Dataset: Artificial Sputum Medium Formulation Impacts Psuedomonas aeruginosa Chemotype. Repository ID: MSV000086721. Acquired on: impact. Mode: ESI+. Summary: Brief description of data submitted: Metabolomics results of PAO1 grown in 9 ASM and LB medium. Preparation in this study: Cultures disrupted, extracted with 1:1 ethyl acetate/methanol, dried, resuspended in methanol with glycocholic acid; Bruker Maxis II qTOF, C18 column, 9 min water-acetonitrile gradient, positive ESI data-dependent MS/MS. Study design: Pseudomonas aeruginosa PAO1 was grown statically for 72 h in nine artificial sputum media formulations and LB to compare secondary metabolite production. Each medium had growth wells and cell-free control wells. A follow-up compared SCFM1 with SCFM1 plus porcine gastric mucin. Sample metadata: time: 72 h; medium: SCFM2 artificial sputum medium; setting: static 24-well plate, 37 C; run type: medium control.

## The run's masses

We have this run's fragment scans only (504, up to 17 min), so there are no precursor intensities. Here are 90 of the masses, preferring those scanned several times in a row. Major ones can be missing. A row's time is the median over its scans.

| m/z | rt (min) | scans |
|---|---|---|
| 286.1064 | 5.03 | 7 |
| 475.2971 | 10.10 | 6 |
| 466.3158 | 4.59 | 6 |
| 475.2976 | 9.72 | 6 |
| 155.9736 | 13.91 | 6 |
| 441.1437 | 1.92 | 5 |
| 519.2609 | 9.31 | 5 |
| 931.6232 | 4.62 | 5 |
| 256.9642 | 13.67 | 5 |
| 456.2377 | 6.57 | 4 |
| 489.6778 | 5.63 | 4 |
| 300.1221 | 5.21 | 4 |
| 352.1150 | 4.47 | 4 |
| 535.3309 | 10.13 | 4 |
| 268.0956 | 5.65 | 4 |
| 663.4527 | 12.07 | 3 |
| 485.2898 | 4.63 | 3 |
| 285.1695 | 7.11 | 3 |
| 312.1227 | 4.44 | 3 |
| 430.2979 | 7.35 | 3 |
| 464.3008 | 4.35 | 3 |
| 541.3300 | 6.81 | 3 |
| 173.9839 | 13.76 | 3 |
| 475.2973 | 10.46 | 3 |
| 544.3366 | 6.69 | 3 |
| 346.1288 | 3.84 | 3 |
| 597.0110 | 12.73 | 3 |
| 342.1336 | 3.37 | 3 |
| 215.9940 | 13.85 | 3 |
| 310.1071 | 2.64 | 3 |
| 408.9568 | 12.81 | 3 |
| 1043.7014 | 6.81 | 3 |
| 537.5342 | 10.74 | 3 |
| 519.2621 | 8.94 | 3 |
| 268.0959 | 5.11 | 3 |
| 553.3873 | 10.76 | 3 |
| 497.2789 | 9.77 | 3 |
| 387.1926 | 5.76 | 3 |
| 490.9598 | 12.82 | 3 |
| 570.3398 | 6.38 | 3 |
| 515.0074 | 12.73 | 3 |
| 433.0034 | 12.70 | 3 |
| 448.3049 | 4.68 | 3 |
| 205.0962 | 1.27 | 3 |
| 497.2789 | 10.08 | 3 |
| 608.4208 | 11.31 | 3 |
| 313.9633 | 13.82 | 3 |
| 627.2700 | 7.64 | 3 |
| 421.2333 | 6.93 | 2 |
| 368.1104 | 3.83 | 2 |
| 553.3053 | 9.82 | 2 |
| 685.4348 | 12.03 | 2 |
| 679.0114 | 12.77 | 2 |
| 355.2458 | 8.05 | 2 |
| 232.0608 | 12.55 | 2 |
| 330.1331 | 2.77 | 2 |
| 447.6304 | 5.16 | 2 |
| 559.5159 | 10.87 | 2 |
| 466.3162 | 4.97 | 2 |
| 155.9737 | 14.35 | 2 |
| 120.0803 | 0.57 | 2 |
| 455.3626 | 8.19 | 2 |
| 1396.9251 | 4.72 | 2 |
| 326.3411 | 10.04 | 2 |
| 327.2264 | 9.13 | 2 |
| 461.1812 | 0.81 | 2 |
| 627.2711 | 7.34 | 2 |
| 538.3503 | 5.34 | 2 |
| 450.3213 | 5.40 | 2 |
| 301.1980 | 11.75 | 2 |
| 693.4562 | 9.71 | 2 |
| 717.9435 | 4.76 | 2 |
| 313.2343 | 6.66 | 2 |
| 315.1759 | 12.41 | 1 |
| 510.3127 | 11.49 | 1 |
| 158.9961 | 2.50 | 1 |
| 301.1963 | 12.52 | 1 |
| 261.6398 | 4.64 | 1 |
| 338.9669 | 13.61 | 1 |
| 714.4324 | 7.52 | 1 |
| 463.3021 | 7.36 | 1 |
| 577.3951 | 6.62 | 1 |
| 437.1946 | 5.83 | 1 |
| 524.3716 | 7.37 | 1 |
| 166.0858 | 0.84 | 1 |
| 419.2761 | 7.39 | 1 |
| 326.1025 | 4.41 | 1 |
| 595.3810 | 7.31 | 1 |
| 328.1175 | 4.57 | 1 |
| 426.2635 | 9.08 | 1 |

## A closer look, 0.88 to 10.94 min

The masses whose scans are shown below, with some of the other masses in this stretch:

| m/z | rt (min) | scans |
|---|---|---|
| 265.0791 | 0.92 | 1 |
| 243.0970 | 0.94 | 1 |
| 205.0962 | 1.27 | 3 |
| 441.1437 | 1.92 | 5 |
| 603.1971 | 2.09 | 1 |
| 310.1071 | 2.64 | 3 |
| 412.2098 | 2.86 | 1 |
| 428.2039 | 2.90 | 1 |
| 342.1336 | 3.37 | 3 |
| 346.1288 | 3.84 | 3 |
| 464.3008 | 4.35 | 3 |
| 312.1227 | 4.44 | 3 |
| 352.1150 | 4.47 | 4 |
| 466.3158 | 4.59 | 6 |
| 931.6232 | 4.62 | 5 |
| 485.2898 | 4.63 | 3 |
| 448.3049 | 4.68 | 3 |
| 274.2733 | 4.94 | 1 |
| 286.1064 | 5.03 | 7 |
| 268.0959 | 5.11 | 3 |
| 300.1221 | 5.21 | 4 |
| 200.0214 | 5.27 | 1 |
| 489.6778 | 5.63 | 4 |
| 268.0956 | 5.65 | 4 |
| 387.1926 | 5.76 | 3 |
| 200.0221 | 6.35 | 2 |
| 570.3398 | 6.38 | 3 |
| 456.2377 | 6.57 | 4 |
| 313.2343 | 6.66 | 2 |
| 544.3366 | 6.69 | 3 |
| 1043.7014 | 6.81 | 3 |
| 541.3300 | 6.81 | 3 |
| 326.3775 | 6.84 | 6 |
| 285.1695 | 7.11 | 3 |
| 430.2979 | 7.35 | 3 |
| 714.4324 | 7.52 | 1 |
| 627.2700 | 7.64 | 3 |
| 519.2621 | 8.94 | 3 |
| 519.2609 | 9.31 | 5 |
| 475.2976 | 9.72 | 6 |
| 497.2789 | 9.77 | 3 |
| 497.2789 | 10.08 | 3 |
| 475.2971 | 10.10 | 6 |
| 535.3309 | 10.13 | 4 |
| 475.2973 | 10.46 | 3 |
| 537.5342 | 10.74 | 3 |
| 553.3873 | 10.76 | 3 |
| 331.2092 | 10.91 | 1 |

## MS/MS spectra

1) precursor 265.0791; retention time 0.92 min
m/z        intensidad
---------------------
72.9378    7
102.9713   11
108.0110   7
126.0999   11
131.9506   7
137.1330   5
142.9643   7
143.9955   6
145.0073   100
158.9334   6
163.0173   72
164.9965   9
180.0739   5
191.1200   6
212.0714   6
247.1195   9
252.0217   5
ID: The ion is C10H14N2NaO5+. This ion alone may not settle the call. Some main peaks are unassigned, so the spectrum may be mixed.

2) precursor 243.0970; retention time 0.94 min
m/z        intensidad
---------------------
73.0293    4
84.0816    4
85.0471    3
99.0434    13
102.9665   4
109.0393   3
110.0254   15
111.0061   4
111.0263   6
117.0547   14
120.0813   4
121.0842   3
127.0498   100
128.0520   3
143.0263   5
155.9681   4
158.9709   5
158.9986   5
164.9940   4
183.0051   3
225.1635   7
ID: Likely formula C10H14N2O5 ([M+H]+, ion C10H15N2O5+). This scan alone may not settle the call.
Possible structures for C10H14N2O5 [M+H]+ (probability): Thymidine, Cc1cn(C2CC(O)C(CO)O2)c(=O)[nH]c1=O, p=0.17; Cc1cn(C2OCC(CO)C2O)c(=O)[nH]c1=O, p=0.04; Cc1cn(C2COC(CO)OC2)c(=O)[nH]c1=O, p=0.04; not listed, p=0.75
Peaks: 99.0434 C5H7O2+; 117.0547 C5H9O3+; 120.0813 C8H10N+; 127.0498 C5H7N2O2+

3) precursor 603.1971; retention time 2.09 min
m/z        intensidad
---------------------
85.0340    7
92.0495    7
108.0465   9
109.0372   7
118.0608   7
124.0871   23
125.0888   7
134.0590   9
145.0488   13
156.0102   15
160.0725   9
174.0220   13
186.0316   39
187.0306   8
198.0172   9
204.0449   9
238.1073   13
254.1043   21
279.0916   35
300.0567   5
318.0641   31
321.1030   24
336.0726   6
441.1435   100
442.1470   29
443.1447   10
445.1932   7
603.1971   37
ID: [M+H]+ of C24H34N4O12S; a weak lead is Cc1cc(C)nc(NS(=O)(=O)c2ccc(NC3OC(CO)C(OC4OC(CO)C(O)C(O)C4O)C(O)C3O)cc2)n1 or something close to it. Class: Benzene and substituted derivatives.
Peaks: 92.0495 C6H6N+; 108.0465 C3H10NOS+; 118.0608 C3H8N3O2+; 124.0871 C6H10N3+; 134.0590 C8H8NO+; 145.0488 C6H9O4+; 156.0102 C6H6NO2S+; 174.0220 C6H8NO3S+; 186.0316 C6H8N3O2S+; 238.1073 C12H16NO4+; 254.1043 C9H20NO5S+; 441.1435 C18H25N4O7S+; 603.1971 C24H35N4O12S+ (precursor)

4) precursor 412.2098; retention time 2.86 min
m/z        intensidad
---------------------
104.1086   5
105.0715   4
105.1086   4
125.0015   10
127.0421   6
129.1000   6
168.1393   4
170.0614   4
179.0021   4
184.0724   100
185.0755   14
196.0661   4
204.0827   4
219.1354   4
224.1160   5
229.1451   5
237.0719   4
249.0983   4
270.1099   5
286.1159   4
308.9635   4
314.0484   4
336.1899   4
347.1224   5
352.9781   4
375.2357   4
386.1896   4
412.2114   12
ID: Likely formula C17H34NO8P ([M+H]+, ion C17H35NO8P+). This scan alone may not settle the call.
Possible structures for C17H34NO8P [M+H]+ (probability): CCCCCC(=O)OCC(COP(=O)([O-])OCC[N+](C)(C)C)OC(=O)CC, p=0.05; CCCCCCC(=O)OCC(COP(=O)([O-])OCC[N+](C)(C)C)OC(C)=O (in silico), p=0.03; not listed, p=0.92
Peaks: 184.0724 C5H15NO4P+; 270.1099 C9H21NO6P+; 336.1899 C15H31NO5P+; 412.2114 C17H35NO8P+ (precursor)

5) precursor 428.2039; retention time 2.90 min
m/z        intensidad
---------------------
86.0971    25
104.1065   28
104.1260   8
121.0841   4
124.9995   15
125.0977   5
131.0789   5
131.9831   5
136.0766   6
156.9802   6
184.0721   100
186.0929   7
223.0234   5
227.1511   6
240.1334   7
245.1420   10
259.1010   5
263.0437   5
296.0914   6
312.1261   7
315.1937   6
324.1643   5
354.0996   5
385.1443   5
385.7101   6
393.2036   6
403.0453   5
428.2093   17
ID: Likely the lipid LPC 9:1;O2 (C17H34NO9P, [M+H]+).
Peaks: 86.0971 C5H12N+; 104.1065 C5H14NO+; 124.9995 C2H6O4P+; 131.9831 C3H3NO3P+; 136.0766 C8H10NO+; 184.0721 C5H15NO4P+; 223.0234 C10H7O6+; 240.1334 C9H23NO4P+; 315.1937 C13H32O6P+

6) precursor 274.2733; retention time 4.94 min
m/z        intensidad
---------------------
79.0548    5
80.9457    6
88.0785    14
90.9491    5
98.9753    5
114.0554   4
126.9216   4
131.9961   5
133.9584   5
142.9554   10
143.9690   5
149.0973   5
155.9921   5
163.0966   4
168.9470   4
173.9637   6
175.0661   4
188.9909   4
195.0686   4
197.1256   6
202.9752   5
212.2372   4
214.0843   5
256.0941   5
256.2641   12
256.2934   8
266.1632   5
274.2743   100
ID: Ion formula probably C16H36NO2+.

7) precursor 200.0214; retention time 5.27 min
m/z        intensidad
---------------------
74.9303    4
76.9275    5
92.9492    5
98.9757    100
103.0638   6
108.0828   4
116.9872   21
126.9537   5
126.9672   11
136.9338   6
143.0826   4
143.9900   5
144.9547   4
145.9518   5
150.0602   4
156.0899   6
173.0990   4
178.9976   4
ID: Likely inorganic or metal-containing ion.

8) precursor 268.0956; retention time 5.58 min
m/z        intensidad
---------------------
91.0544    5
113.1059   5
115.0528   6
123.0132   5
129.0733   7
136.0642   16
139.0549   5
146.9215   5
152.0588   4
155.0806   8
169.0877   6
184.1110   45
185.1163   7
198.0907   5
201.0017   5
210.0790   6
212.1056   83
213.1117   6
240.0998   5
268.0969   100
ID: The ion is C16H14NO3+. Class: Coumarins and derivatives.
Peaks: 91.0544 C7H7+; 115.0528 C9H7+; 139.0549 C11H7+; 184.1110 C13H14N+; 198.0907 C13H12NO+; 212.1056 C14H14NO+; 240.0998 C15H14NO2+; 268.0969 C16H14NO3+ (precursor)

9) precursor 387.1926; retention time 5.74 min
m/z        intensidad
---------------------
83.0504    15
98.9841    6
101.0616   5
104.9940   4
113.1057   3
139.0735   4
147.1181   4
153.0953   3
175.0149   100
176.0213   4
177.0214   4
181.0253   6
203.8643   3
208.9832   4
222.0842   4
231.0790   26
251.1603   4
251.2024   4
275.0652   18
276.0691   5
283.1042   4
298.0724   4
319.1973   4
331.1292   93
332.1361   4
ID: Ion formula probably C19H32O6P+.
Possible structures for C19H31O6P [M+H]+ (probability): CC(C)(C)c1ccc(OP2(=O)OCC(CO)(CO)CO2)c(C(C)(C)C)c1 (in silico), p=0.18; not listed, p=0.82
Peaks: 98.9841 H4O4P+; 175.0149 C6H8O4P+; 181.0253 C5H10O5P+; 231.0790 C10H16O4P+; 275.0652 C11H16O6P+; 331.1292 C15H24O6P+

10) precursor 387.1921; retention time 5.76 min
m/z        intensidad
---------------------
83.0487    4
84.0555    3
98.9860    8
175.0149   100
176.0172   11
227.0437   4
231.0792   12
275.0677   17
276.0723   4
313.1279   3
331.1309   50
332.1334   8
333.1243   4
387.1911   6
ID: Ion formula probably C19H32O6P+.
Possible structures for C19H31O6P [M+H]+ (probability): CC(C)(C)c1ccc(OP2(=O)OCC(CO)(CO)CO2)c(C(C)(C)C)c1 (in silico), p=0.18; not listed, p=0.82
Peaks: 175.0149 C6H8O4P+; 231.0792 C10H16O4P+; 275.0677 C11H16O6P+; 331.1309 C15H24O6P+; 387.1911 C19H32O6P+ (precursor)

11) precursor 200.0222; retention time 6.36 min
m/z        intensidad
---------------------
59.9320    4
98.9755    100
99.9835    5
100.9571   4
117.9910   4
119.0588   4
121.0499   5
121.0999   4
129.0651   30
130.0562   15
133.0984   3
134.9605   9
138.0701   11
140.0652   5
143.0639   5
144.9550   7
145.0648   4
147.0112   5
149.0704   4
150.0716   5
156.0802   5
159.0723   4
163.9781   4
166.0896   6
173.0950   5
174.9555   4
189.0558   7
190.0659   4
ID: Likely inorganic or metal-containing ion. This scan alone may not settle the call.

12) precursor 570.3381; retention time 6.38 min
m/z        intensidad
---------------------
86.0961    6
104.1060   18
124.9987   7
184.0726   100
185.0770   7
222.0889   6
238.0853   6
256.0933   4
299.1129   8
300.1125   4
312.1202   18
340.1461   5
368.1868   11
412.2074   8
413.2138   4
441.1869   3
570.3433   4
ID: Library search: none. No confident formula.

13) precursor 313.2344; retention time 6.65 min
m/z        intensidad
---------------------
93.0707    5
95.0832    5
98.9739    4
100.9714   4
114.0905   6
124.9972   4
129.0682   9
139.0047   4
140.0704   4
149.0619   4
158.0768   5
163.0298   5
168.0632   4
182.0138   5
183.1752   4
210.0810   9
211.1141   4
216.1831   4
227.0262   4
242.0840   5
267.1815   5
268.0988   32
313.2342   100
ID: Ion formula probably C18H33O4+. The call may need more than this one scan.

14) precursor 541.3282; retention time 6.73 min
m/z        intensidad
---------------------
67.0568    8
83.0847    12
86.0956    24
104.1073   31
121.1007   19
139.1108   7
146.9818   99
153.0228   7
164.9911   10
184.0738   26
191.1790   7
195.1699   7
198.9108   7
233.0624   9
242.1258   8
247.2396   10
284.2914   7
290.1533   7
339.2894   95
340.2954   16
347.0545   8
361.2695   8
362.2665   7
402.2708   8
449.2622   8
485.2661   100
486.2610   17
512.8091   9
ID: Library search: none. No confident formula. Losses from the precursor: C4H8 to 485.2661.

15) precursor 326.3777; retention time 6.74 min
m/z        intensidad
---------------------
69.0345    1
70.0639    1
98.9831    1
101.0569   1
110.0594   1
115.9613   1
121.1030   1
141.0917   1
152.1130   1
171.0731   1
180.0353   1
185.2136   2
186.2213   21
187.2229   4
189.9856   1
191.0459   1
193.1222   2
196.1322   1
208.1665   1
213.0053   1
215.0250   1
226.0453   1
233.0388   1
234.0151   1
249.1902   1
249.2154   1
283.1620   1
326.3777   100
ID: [M]+ of C22H48N; a weak lead is Didecyl-dimethylammonium, CCCCCCCCCC[N+](C)(C)CCCCCCCCCC or something close to it. Class: Organonitrogen compounds.
Peaks: 186.2213 C12H28N+; 326.3777 C22H48N+ (precursor)

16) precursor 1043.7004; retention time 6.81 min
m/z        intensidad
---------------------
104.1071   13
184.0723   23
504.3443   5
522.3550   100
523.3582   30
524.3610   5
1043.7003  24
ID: The ion is C52H105N2O14P2+. Some main peaks are unassigned, so the spectrum may be mixed.

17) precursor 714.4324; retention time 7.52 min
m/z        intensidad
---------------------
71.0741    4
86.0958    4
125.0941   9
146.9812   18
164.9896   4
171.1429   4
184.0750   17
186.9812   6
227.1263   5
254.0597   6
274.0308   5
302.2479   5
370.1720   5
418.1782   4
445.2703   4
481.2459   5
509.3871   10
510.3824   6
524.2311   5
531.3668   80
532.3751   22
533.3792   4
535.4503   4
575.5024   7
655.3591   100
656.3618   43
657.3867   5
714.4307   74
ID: Ion formula probably C35H66NNaO10P+.
Peaks: 86.0958 C5H12N+; 125.0941 C6H14NaO+; 146.9812 C2H5NaO4P+; 184.0750 C12H10NO+; 302.2479 C20H32NO+; 655.3591 C32H57NaO10P+; 714.4307 C35H66NNaO10P+ (precursor)

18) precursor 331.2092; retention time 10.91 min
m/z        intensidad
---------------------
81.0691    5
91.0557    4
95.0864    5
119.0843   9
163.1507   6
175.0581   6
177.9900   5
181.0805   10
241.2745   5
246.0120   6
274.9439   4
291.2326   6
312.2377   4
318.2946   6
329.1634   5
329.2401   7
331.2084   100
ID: Ion formula probably C17H31O6+. The call may need more than this one scan.

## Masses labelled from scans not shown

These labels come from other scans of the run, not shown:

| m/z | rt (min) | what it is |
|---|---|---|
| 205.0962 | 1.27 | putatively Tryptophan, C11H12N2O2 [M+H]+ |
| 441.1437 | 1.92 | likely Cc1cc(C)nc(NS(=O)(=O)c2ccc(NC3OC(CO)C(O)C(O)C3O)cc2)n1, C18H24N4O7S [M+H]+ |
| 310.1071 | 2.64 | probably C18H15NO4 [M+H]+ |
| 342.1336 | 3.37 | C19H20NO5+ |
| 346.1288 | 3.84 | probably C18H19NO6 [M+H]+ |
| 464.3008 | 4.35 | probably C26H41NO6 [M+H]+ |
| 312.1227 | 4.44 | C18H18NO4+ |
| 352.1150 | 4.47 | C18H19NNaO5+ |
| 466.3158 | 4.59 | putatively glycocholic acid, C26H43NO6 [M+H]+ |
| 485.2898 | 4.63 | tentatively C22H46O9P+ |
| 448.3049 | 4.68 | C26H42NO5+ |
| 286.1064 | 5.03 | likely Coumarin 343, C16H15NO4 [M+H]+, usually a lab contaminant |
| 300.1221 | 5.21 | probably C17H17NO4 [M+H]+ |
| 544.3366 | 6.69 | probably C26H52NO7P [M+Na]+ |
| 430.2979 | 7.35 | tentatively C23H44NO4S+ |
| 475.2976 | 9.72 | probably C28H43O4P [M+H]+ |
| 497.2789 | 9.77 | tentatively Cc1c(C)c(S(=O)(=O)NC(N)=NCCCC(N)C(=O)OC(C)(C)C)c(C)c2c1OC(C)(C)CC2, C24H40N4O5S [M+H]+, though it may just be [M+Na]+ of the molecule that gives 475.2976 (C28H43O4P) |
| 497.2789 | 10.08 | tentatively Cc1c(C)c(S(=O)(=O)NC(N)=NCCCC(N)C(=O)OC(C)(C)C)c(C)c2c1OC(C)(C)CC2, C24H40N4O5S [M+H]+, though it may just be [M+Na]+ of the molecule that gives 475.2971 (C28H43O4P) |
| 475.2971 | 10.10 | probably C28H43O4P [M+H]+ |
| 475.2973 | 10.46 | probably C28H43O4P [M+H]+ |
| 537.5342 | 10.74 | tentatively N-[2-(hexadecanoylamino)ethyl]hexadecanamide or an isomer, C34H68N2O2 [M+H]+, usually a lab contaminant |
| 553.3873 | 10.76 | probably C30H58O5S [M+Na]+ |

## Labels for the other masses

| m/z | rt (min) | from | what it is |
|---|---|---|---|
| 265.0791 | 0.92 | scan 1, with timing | probably [M+Na]+ of the molecule that gives 243.0970 (C10H14N2O5) |
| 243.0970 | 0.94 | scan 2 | probably C10H14N2O5 [M+H]+ |
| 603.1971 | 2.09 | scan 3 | tentatively Cc1cc(C)nc(NS(=O)(=O)c2ccc(NC3OC(CO)C(OC4OC(CO)C(O)C(O)C4O)C(O)C3O)cc2)n1 or an isomer, C24H34N4O12S [M+H]+ |
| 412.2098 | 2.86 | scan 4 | probably C17H34NO8P [M+H]+ |
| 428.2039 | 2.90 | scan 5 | likely LPC 9:1;O2, C17H34NO9P [M+H]+ |
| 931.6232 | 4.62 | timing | probably [2M+H]+ of the molecule that gives 466.3158 (putatively glycocholic acid) |
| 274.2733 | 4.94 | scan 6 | tentatively C16H36NO2+ |
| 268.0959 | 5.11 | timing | probably [M+H-H2O]+ of the molecule that gives 286.1064 (likely Coumarin 343), usually a lab contaminant |
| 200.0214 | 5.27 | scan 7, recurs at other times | probably an inorganic or metal-containing ion (perhaps background, or a peak's tail) |
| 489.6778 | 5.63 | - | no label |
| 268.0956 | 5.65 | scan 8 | C16H14NO3+ |
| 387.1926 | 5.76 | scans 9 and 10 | tentatively C19H32O6P+ |
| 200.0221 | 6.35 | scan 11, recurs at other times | probably an inorganic or metal-containing ion (perhaps background, or a peak's tail) |
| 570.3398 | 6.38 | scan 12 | no label |
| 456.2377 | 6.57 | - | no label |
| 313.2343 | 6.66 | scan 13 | tentatively C18H33O4+ |
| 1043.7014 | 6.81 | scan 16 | probably C52H105N2O14P2+ (the spectrum may be mixed) |
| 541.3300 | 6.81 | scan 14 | no label |
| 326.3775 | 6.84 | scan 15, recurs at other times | tentatively Didecyl-dimethylammonium or an isomer, C22H48N [M]+, usually a lab contaminant (perhaps background, or a peak's tail) |
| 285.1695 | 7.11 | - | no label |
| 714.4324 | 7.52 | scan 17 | tentatively C35H66NNaO10P+ |
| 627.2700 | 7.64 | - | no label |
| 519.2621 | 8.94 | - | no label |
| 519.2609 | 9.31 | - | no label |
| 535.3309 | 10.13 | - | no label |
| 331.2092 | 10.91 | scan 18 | tentatively C17H31O6+ |

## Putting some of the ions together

- At 0.94 min, 2 masses probably come from one molecule, C10H14N2O5: 243.0970 [M+H]+ and 265.0791 [M+Na]+.
- At 4.59 min, 2 masses probably come from one molecule, putatively glycocholic acid (C26H43NO6): 466.3158 [M+H]+ and 931.6232 [2M+H]+.
- At 5.03 min, 2 masses probably come from one molecule, likely Coumarin 343 (C16H15NO4), usually a lab contaminant: 286.1064 [M+H]+ and 268.0959 [M+H-H2O]+.